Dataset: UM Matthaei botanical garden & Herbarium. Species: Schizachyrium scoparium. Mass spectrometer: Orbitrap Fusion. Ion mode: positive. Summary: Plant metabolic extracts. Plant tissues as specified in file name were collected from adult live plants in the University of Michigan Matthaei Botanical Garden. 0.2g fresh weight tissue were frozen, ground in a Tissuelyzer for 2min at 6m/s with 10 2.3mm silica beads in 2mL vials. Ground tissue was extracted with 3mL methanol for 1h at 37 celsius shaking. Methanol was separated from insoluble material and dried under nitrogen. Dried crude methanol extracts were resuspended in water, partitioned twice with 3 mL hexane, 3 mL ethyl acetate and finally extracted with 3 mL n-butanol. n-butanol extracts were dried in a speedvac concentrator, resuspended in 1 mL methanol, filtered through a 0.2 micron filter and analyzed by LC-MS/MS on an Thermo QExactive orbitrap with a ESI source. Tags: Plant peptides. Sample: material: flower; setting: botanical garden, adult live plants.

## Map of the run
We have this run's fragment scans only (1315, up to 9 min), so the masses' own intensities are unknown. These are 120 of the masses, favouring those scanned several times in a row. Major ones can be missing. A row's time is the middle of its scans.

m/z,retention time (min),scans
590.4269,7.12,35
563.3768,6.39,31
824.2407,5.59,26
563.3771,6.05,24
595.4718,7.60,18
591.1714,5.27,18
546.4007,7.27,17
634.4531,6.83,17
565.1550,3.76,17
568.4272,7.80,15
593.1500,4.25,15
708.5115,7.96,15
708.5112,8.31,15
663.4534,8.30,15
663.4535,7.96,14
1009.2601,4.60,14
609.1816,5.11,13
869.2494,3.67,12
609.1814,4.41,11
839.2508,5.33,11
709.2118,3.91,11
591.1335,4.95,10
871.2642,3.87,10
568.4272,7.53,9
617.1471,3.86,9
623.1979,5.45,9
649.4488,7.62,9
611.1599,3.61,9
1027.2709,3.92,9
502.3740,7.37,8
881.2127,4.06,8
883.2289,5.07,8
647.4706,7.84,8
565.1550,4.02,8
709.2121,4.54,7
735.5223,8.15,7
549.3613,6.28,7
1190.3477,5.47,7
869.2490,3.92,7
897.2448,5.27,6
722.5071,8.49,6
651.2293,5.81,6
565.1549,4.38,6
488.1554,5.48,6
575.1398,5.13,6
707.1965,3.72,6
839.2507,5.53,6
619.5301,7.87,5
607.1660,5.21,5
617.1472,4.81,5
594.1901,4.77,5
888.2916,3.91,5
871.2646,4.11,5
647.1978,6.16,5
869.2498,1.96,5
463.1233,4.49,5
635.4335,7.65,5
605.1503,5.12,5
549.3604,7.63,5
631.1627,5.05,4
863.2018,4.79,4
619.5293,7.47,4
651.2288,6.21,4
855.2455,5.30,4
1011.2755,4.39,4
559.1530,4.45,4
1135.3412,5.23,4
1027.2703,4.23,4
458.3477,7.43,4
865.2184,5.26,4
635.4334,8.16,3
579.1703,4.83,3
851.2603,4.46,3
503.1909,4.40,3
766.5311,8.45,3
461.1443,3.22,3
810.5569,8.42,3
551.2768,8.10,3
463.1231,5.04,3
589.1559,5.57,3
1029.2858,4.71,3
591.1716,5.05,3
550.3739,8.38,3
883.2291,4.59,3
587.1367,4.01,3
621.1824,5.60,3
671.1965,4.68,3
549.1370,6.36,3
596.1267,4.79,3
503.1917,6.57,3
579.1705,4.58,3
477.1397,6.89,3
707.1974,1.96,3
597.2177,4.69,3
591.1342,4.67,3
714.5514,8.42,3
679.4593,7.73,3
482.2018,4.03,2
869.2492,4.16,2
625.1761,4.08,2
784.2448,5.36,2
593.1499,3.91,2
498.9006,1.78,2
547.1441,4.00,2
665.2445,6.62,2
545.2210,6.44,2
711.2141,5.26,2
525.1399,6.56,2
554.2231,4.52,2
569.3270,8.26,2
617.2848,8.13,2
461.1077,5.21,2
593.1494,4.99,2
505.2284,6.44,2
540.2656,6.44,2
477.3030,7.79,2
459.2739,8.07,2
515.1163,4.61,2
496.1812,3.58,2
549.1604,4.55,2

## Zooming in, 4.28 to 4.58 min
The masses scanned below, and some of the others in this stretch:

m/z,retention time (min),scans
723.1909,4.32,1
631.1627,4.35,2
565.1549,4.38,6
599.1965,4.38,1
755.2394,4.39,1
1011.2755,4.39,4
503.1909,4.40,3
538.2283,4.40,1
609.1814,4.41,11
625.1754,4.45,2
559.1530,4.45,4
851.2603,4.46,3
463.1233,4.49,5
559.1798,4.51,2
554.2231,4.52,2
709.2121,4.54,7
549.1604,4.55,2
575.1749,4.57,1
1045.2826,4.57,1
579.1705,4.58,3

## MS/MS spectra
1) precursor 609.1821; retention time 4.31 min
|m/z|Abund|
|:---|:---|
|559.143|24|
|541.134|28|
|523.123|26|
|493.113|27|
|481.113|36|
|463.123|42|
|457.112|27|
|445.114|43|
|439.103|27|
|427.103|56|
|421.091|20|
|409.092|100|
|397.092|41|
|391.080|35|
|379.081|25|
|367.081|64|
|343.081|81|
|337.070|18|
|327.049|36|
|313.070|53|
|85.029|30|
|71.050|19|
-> Composition C28H33O15+; not identified further. Confidence 1.00.
Peak formulas, by exact mass:
  71.050 C4H7O+
  85.029 C4H5O2+
  313.070 C17H13O6+
  327.049 C17H11O7+
  337.070 C19H13O6+
  343.081 C18H15O7+
  367.081 C20H15O7+
  397.092 C21H17O8+
  427.103 C22H19O9+
  445.114 C22H21O10+
  457.112 C23H21O10+
  463.123 C22H23O11+
  481.113 C25H21O10+
  493.113 C26H21O10+
  523.123 C27H23O11+
  541.134 C27H25O12+
  559.143 C27H27O13+

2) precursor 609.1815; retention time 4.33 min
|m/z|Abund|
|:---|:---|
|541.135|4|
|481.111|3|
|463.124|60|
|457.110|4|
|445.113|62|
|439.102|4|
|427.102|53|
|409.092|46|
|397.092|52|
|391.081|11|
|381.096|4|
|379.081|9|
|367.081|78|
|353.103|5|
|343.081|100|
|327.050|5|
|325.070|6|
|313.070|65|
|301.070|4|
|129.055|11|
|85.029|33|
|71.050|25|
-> Tentatively COc1cc(-c2cc(=O)c3c(O)c(C4OC(CO)C(O)C(O)C4OC4OC(C)C(O)C(O)C4O)c(O)cc3o2)ccc1O or a related isomer (C28H32O15, [M+H]+). Confidence 0.53.
Possible structures for C28H32O15 [M+H]+ (probability):
  COc1cc(-c2cc(=O)c3c(O)c(C4OC(CO)C(O)C(O)C4OC4OC(C)C(O)C(O)C4O)c(O)cc3o2)ccc1O: 8%
  COc1ccc(-c2cc(=O)c3c(O)c(C4OC(CO)C(O)C(O)C4OC4OC(C)C(O)C(O)C4O)c(O)cc3o2)cc1O (in silico): 5%
  COc1cc2oc(-c3ccc(O)c(O)c3)cc(=O)c2c(O)c1C1OC(CO)C(O)C(O)C1OC1OC(C)C(O)C(O)C1O: 3%
  none of these: 84%
Peak formulas, by exact mass:
  71.050 C4H7O+
  85.029 C4H5O2+
  129.055 C6H9O3+
  301.070 C16H13O6+
  313.070 C17H13O6+
  325.070 C18H13O6+
  327.050 C17H11O7+
  343.081 C18H15O7+
  353.103 C20H17O6+
  367.081 C20H15O7+
  381.096 C21H17O7+
  397.092 C21H17O8+
  427.102 C22H19O9+
  445.113 C22H21O10+
  463.124 C22H23O11+

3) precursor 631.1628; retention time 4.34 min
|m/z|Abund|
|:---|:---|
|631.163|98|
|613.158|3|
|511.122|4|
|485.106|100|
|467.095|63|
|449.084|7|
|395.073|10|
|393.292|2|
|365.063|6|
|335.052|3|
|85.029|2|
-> Comes out with scan 2, and the two masses fit one molecule, C28H32O15, as [M+H]+ there and [M+Na]+ here. Tentatively COc1cc(-c2cc(=O)c3c(O)c(C4OC(CO)C(O)C(O)C4OC4OC(C)C(O)C(O)C4O)c(O)cc3o2)ccc1O or a related isomer (C28H32O15, [M+Na]+). Confidence 0.53.
Possible structures for C28H32O15 [M+Na]+ (probability):
  COc1cc(-c2cc(=O)c3c(O)c(C4OC(CO)C(O)C(O)C4OC4OC(C)C(O)C(O)C4O)c(O)cc3o2)ccc1O: 10%
  none of these: 90%
Peak formulas, by exact mass:
  365.063 C18H14NaO7+
  395.073 C19H16NaO8+
  449.084 C22H18NaO9+
  467.095 C22H20NaO10+
  485.106 C22H22NaO11+
  631.163 C28H32NaO15+ (precursor)

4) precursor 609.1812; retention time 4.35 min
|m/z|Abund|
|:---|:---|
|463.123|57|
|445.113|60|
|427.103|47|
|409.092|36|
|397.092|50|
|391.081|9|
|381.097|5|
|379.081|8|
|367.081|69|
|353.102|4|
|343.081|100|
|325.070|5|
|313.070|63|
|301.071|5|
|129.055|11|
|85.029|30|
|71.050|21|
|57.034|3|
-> Tentatively COc1cc(-c2cc(=O)c3c(O)c(C4OC(CO)C(O)C(O)C4OC4OC(C)C(O)C(O)C4O)c(O)cc3o2)ccc1O or a related isomer (C28H32O15, [M+H]+). Confidence 0.53.
Possible structures for C28H32O15 [M+H]+ (probability):
  COc1cc(-c2cc(=O)c3c(O)c(C4OC(CO)C(O)C(O)C4OC4OC(C)C(O)C(O)C4O)c(O)cc3o2)ccc1O: 8%
  COc1ccc(-c2cc(=O)c3c(O)c(C4OC(CO)C(O)C(O)C4OC4OC(C)C(O)C(O)C4O)c(O)cc3o2)cc1O (in silico): 5%
  COc1cc2oc(-c3ccc(O)c(O)c3)cc(=O)c2c(O)c1C1OC(CO)C(O)C(O)C1OC1OC(C)C(O)C(O)C1O: 3%
  none of these: 84%
Peak formulas, by exact mass:
  71.050 C4H7O+
  85.029 C4H5O2+
  129.055 C6H9O3+
  301.071 C16H13O6+
  313.070 C17H13O6+
  325.070 C18H13O6+
  343.081 C18H15O7+
  353.102 C20H17O6+
  367.081 C20H15O7+
  381.097 C21H17O7+
  397.092 C21H17O8+
  427.103 C22H19O9+
  445.113 C22H21O10+
  463.123 C22H23O11+

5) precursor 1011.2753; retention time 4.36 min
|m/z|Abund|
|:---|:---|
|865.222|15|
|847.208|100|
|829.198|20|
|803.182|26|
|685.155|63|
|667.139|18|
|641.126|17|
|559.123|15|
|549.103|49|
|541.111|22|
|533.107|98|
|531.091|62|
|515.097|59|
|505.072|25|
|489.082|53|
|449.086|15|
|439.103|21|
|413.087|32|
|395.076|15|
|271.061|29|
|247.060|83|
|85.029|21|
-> Ion C48H51O24+, likely [M+H]+ of C48H50O24; structure open. Confidence 0.76.
Peak formulas, by exact mass:
  85.029 C4H5O2+
  247.060 C13H11O5+
  271.061 C15H11O5+
  395.076 C21H15O8+
  413.087 C21H17O9+
  439.103 C23H19O9+
  449.086 C24H17O9+
  489.082 C26H17O10+
  515.097 C28H19O10+
  559.123 C30H23O11+
  667.139 C25H31O21+
  685.155 C36H29O14+
  803.182 C40H35O18+
  829.198 C42H37O18+
  847.208 C42H39O19+
  865.222 C42H41O20+

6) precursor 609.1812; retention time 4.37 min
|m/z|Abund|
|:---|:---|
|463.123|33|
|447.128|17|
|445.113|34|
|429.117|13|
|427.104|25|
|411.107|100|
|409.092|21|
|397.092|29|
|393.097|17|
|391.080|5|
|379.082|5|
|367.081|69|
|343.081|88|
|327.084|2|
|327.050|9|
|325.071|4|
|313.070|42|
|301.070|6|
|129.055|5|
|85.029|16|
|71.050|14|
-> Tentatively COc1cc2oc(-c3ccc(O)c(O)c3)cc(=O)c2c(O)c1C1OC(CO)C(O)C(O)C1OC1OC(C)C(O)C(O)C1O or a related isomer (C28H32O15, [M+H]+). Confidence 0.52. Likely class: Flavonoids.
Peak formulas, by exact mass:
  71.050 C4H7O+
  85.029 C4H5O2+
  129.055 C6H9O3+
  301.070 C16H13O6+
  313.070 C17H13O6+
  325.071 C18H13O6+
  327.050 C17H11O7+
  343.081 C18H15O7+
  367.081 C20H15O7+
  397.092 C21H17O8+
  411.107 C22H19O8+
  427.104 C22H19O9+
  429.117 C22H21O9+
  445.113 C22H21O10+
  447.128 C22H23O10+
  463.123 C22H23O11+

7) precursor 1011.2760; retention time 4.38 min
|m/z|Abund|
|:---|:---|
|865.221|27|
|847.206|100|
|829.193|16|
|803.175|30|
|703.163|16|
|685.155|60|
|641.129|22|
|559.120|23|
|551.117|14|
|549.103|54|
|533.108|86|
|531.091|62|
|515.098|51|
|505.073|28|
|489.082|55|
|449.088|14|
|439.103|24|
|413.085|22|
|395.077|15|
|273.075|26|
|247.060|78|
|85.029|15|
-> Ion C48H51O24+, likely [M+H]+ of C48H50O24; structure open. Confidence 0.76.
Peak formulas, by exact mass:
  85.029 C4H5O2+
  247.060 C13H11O5+
  273.075 C15H13O5+
  395.077 C21H15O8+
  413.085 C21H17O9+
  439.103 C23H19O9+
  449.088 C24H17O9+
  489.082 C26H17O10+
  515.098 C28H19O10+
  641.129 C34H25O13+
  685.155 C36H29O14+
  703.163 C36H31O15+
  847.206 C42H39O19+
  865.221 C42H41O20+

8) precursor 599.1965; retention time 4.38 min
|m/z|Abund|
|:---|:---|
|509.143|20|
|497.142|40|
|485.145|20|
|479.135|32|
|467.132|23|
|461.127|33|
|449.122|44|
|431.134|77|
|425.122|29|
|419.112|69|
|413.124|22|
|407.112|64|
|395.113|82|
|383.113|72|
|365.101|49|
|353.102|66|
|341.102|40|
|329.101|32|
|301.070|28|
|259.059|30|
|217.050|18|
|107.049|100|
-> [M+H]+ of C27H34O15, probably Phloretin + C-Hex, C-Hex, O=C(CCc1ccc(O)cc1)c1c(O)c(C2OC(CO)C(O)C(O)C2O)c(O)c(C2OC(CO)C(O)C(O)C2O)c1O. Confidence 0.75. Likely class: Linear 1,3-diarylpropanoids.
Possible structures for C27H34O15 [M+H]+ (probability):
  Phloretin + C-Hex, C-Hex, O=C(CCc1ccc(O)cc1)c1c(O)c(C2OC(CO)C(O)C(O)C2O)c(O)c(C2OC(CO)C(O)C(O)C2O)c1O: 75%
  O=C(CCc1cc(C2OC(CO)C(O)C(O)C2O)c(O)c(C2OC(CO)C(O)C(O)C2O)c1)c1c(O)cc(O)cc1O: 4%
  none of these: 21%
Peak formulas, by exact mass:
  107.049 C7H7O+ hydroxybenzyl
  217.050 C12H9O4+
  259.059 C14H11O5+
  301.070 C16H13O6+
  329.101 C18H17O6+
  341.102 C19H17O6+
  419.112 C24H19O7+
  431.134 C22H23O9+
  449.122 C25H21O8+
  461.127 C19H25O13+
  467.132 C25H23O9+
  479.135 C26H23O9+
  485.145 C25H25O10+
  509.143 C27H25O10+

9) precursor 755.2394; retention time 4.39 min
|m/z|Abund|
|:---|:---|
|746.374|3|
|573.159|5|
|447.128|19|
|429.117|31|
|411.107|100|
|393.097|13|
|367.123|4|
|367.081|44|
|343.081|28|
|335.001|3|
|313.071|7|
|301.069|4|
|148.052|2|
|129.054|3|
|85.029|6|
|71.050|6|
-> Ion C34H43O19+, likely [M+H]+ of C34H42O19; structure open. Confidence 0.99.
Peak formulas, by exact mass:
  71.050 C4H7O+
  85.029 C4H5O2+
  313.071 C17H13O6+
  343.081 C18H15O7+
  367.081 C20H15O7+
  393.097 C22H17O7+
  411.107 C22H19O8+
  429.117 C22H21O9+
  447.128 C22H23O10+
  573.159 C28H29O13+

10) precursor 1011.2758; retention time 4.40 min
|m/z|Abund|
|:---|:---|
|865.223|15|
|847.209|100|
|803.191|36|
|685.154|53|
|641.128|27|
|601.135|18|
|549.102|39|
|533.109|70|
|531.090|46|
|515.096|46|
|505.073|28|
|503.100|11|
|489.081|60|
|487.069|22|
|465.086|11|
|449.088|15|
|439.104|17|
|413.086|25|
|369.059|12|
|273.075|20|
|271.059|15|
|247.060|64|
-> Ion C48H51O24+, likely [M+H]+ of C48H50O24; structure open. Confidence 0.75.
Peak formulas, by exact mass:
  247.060 C13H11O5+
  271.059 C15H11O5+
  273.075 C15H13O5+
  413.086 C21H17O9+
  439.104 C23H19O9+
  449.088 C24H17O9+
  465.086 C17H21O15+
  487.069 C26H15O10+
  489.081 C26H17O10+
  503.100 C27H19O10+
  515.096 C28H19O10+
  601.135 C32H25O12+
  641.128 C34H25O13+
  685.154 C36H29O14+
  803.191 C33H39O23+
  847.209 C42H39O19+
  865.223 C42H41O20+

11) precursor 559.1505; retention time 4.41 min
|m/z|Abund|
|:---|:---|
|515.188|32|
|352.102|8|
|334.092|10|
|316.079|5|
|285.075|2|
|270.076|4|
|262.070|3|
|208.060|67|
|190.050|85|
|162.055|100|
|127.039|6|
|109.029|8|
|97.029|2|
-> By mass alone: 127.039 C6H7O3+, 109.029 C6H5O2+. No formula scored well. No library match.

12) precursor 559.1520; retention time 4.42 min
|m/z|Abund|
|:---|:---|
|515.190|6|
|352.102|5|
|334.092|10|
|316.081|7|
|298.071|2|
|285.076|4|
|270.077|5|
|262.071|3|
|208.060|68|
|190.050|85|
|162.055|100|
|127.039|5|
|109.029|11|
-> By mass alone: 127.039 C6H7O3+, 109.029 C6H5O2+. No formula scored well. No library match.

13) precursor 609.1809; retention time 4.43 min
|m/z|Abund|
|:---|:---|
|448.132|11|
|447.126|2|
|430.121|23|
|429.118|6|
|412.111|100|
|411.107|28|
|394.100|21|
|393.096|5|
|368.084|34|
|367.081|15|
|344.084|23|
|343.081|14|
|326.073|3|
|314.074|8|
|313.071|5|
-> Composition C28H33O15+; not identified further. Much of the strong signal is not assigned to this ion.

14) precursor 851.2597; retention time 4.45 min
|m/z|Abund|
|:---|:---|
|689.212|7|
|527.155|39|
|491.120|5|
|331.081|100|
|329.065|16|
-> Ion C39H47O21+, likely [M+H]+ of C39H46O21; structure open. Confidence 0.87.
Peak formulas, by exact mass:
  329.065 C17H13O7+
  331.081 C17H15O7+
  491.120 C23H23O12+
  527.155 C27H27O11+

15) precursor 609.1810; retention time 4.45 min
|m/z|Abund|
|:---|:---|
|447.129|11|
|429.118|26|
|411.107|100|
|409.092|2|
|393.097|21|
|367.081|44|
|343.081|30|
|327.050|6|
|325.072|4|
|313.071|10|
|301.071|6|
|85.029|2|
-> Ion C28H33O15+, likely [M+H]+ of C28H32O15; structure open. Confidence 1.00. Likely class: Flavonoids.
Peak formulas, by exact mass:
  301.071 C16H13O6+
  313.071 C17H13O6+
  325.072 C18H13O6+
  327.050 C17H11O7+
  343.081 C18H15O7+
  367.081 C20H15O7+
  411.107 C22H19O8+
  429.118 C22H21O9+
  447.129 C22H23O10+

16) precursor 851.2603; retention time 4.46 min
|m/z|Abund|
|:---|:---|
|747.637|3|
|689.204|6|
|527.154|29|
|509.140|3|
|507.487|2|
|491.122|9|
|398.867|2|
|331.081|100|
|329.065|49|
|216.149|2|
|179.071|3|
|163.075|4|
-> Ion C39H47O21+, likely [M+H]+ of C39H46O21; structure open. Confidence 0.90.
Peak formulas, by exact mass:
  329.065 C17H13O7+
  331.081 C17H15O7+
  491.122 C16H27O17+
  527.154 C27H27O11+

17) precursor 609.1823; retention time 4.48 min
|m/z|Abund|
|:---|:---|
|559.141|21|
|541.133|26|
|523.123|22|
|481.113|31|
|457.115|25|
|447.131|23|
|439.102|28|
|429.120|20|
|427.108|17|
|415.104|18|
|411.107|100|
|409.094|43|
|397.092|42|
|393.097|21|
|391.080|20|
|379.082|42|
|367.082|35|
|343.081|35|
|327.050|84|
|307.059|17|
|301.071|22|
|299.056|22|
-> Ion C28H33O15+, likely [M+H]+ of C28H32O15; structure open. Confidence 0.97.
Peak formulas, by exact mass:
  299.056 C16H11O6+
  301.071 C16H13O6+
  307.059 C18H11O5+
  327.050 C17H11O7+
  343.081 C18H15O7+
  367.082 C20H15O7+
  397.092 C21H17O8+
  411.107 C22H19O8+
  415.104 C21H19O9+
  427.108 C15H23O14+
  429.120 C22H21O9+
  447.131 C22H23O10+
  457.115 C23H21O10+
  481.113 C25H21O10+
  523.123 C27H23O11+
  541.133 C27H25O12+

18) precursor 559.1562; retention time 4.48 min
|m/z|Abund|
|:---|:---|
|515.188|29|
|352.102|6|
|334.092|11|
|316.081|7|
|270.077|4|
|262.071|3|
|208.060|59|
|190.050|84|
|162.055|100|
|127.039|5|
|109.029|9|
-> By mass alone: 127.039 C6H7O3+, 109.029 C6H5O2+. Tentative formulas, best first: C26H27N2O12+, score 0.27. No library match.

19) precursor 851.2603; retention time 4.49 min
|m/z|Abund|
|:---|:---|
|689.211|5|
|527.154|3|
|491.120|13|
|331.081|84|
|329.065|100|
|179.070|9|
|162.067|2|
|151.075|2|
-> Ion C39H47O21+, likely [M+H]+ of C39H46O21; structure open. Confidence 0.91.
Peak formulas, by exact mass:
  179.070 C10H11O3+
  329.065 C17H13O7+
  331.081 C17H15O7+
  491.120 C23H23O12+

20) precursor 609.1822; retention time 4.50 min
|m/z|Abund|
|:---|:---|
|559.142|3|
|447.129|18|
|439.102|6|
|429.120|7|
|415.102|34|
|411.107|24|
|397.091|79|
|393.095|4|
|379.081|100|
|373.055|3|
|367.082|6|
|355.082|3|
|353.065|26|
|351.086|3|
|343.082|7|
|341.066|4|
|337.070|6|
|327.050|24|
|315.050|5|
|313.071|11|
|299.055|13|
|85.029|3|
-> Ion C28H33O15+, likely [M+H]+ of C28H32O15; structure open. Confidence 0.99.
Peak formulas, by exact mass:
  299.055 C16H11O6+
  313.071 C17H13O6+
  315.050 C16H11O7+
  327.050 C17H11O7+
  337.070 C19H13O6+
  343.082 C18H15O7+
  353.065 C19H13O7+
  367.082 C20H15O7+
  397.091 C21H17O8+
  411.107 C22H19O8+
  415.102 C21H19O9+
  429.120 C22H21O9+
  447.129 C22H23O10+

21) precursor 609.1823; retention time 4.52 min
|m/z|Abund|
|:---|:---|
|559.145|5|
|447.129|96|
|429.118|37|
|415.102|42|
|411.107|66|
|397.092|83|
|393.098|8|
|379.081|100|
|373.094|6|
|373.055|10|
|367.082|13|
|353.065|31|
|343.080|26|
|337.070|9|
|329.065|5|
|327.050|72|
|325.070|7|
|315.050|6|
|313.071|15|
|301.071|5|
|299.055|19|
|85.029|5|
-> Ion C28H33O15+, likely [M+H]+ of C28H32O15; structure open. Confidence 0.99.
Peak formulas, by exact mass:
  85.029 C4H5O2+
  299.055 C16H11O6+
  301.071 C16H13O6+
  313.071 C17H13O6+
  315.050 C16H11O7+
  325.070 C18H13O6+
  327.050 C17H11O7+
  329.065 C17H13O7+
  337.070 C19H13O6+
  343.080 C18H15O7+
  353.065 C19H13O7+
  367.082 C20H15O7+
  373.055 C18H13O9+
  397.092 C21H17O8+
  411.107 C22H19O8+
  415.102 C21H19O9+
  429.118 C22H21O9+
  447.129 C22H23O10+
  559.145 C27H27O13+

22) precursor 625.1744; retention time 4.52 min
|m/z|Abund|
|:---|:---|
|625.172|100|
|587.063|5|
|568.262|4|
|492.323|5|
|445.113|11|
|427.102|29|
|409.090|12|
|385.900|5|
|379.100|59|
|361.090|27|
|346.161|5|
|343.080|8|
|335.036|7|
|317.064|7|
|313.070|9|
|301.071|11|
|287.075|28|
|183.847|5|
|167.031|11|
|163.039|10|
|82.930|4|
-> Ion C26H34NaO16+, likely [M+Na]+ of C26H34O16; structure open. Confidence 0.78. Likely class: Cinnamic acids and derivatives. This scan alone may not settle the call.
Peak formulas, by exact mass:
  163.039 C9H7O3+
  167.031 C6H8NaO4+
  287.075 C10H16NaO8+
  301.071 C16H13O6+
  317.064 C14H14NaO7+
  361.090 C16H18NaO8+
  379.100 C16H20NaO9+
  427.102 C20H20NaO9+
  445.113 C20H22NaO10+
  625.172 C26H34NaO16+ (precursor)

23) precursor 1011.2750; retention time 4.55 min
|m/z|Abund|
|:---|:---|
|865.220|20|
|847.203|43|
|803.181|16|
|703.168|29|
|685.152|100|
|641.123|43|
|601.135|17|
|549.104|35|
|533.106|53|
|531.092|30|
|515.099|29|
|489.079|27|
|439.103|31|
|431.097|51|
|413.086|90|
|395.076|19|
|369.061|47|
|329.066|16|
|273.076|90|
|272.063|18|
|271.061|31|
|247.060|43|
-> Ion C48H51O24+, likely [M+H]+ of C48H50O24; structure open. Confidence 0.73.
Peak formulas, by exact mass:
  247.060 C13H11O5+
  271.061 C15H11O5+
  273.076 C15H13O5+
  329.066 C17H13O7+
  369.061 C19H13O8+
  395.076 C21H15O8+
  413.086 C21H17O9+
  431.097 C21H19O10+
  439.103 C23H19O9+
  515.099 C28H19O10+
  601.135 C32H25O12+
  641.123 C23H29O21+
  703.168 C36H31O15+
  803.181 C40H35O18+
  865.220 C42H41O20+

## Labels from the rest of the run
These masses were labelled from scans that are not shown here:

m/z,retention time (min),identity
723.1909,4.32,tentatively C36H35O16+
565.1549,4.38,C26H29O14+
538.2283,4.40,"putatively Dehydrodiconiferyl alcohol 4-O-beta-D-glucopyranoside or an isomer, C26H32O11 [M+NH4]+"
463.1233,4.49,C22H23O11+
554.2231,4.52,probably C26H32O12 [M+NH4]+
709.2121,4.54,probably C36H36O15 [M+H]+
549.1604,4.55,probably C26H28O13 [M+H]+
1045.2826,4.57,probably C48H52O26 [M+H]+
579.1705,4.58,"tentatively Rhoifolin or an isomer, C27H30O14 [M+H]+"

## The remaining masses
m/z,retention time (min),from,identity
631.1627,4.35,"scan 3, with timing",probably [M+Na]+ of the molecule that gives 609.1814 (C28H32O15)
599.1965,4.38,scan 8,"likely Phloretin + C-Hex, C-Hex, C27H34O15 [M+H]+"
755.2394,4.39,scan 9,probably C34H42O19 [M+H]+
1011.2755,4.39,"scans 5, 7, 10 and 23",probably C48H50O24 [M+H]+
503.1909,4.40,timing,probably [M+H-H2O]+ of the molecule that gives 538.2283 (C26H32O11)
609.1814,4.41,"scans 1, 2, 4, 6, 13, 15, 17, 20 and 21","tentatively COc1cc(-c2cc(=O)c3c(O)c(C4OC(CO)C(O)C(O)C4OC4OC(C)C(O)C(O)C4O)c(O)cc3o2)ccc1O or an isomer, C28H32O15 [M+H]+"
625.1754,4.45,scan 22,probably C26H34O16 [M+Na]+
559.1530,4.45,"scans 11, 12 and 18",unlabelled
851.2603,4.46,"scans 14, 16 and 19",probably C39H46O21 [M+H]+
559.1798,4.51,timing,probably [M+Na]+ of the molecule that gives 554.2231 (C26H32O12)
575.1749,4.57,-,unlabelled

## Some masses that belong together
- At 4.40 min, 2 masses probably come from one molecule, putatively Dehydrodiconiferyl alcohol 4-O-beta-D-glucopyranoside or an isomer (C26H32O11): 538.2283 [M+NH4]+ and 503.1909 [M+H-H2O]+.
- At 4.41 min, 2 masses probably come from one molecule, tentatively COc1cc(-c2cc(=O)c3c(O)c(C4OC(CO)C(O)C(O)C4OC4OC(C)C(O)C(O)C4O)c(O)cc3o2)ccc1O or an isomer (C28H32O15): 609.1814 [M+H]+ and 631.1627 [M+Na]+.
- At 4.52 min, 2 masses probably come from one molecule, C26H32O12: 554.2231 [M+NH4]+ and 559.1798 [M+Na]+.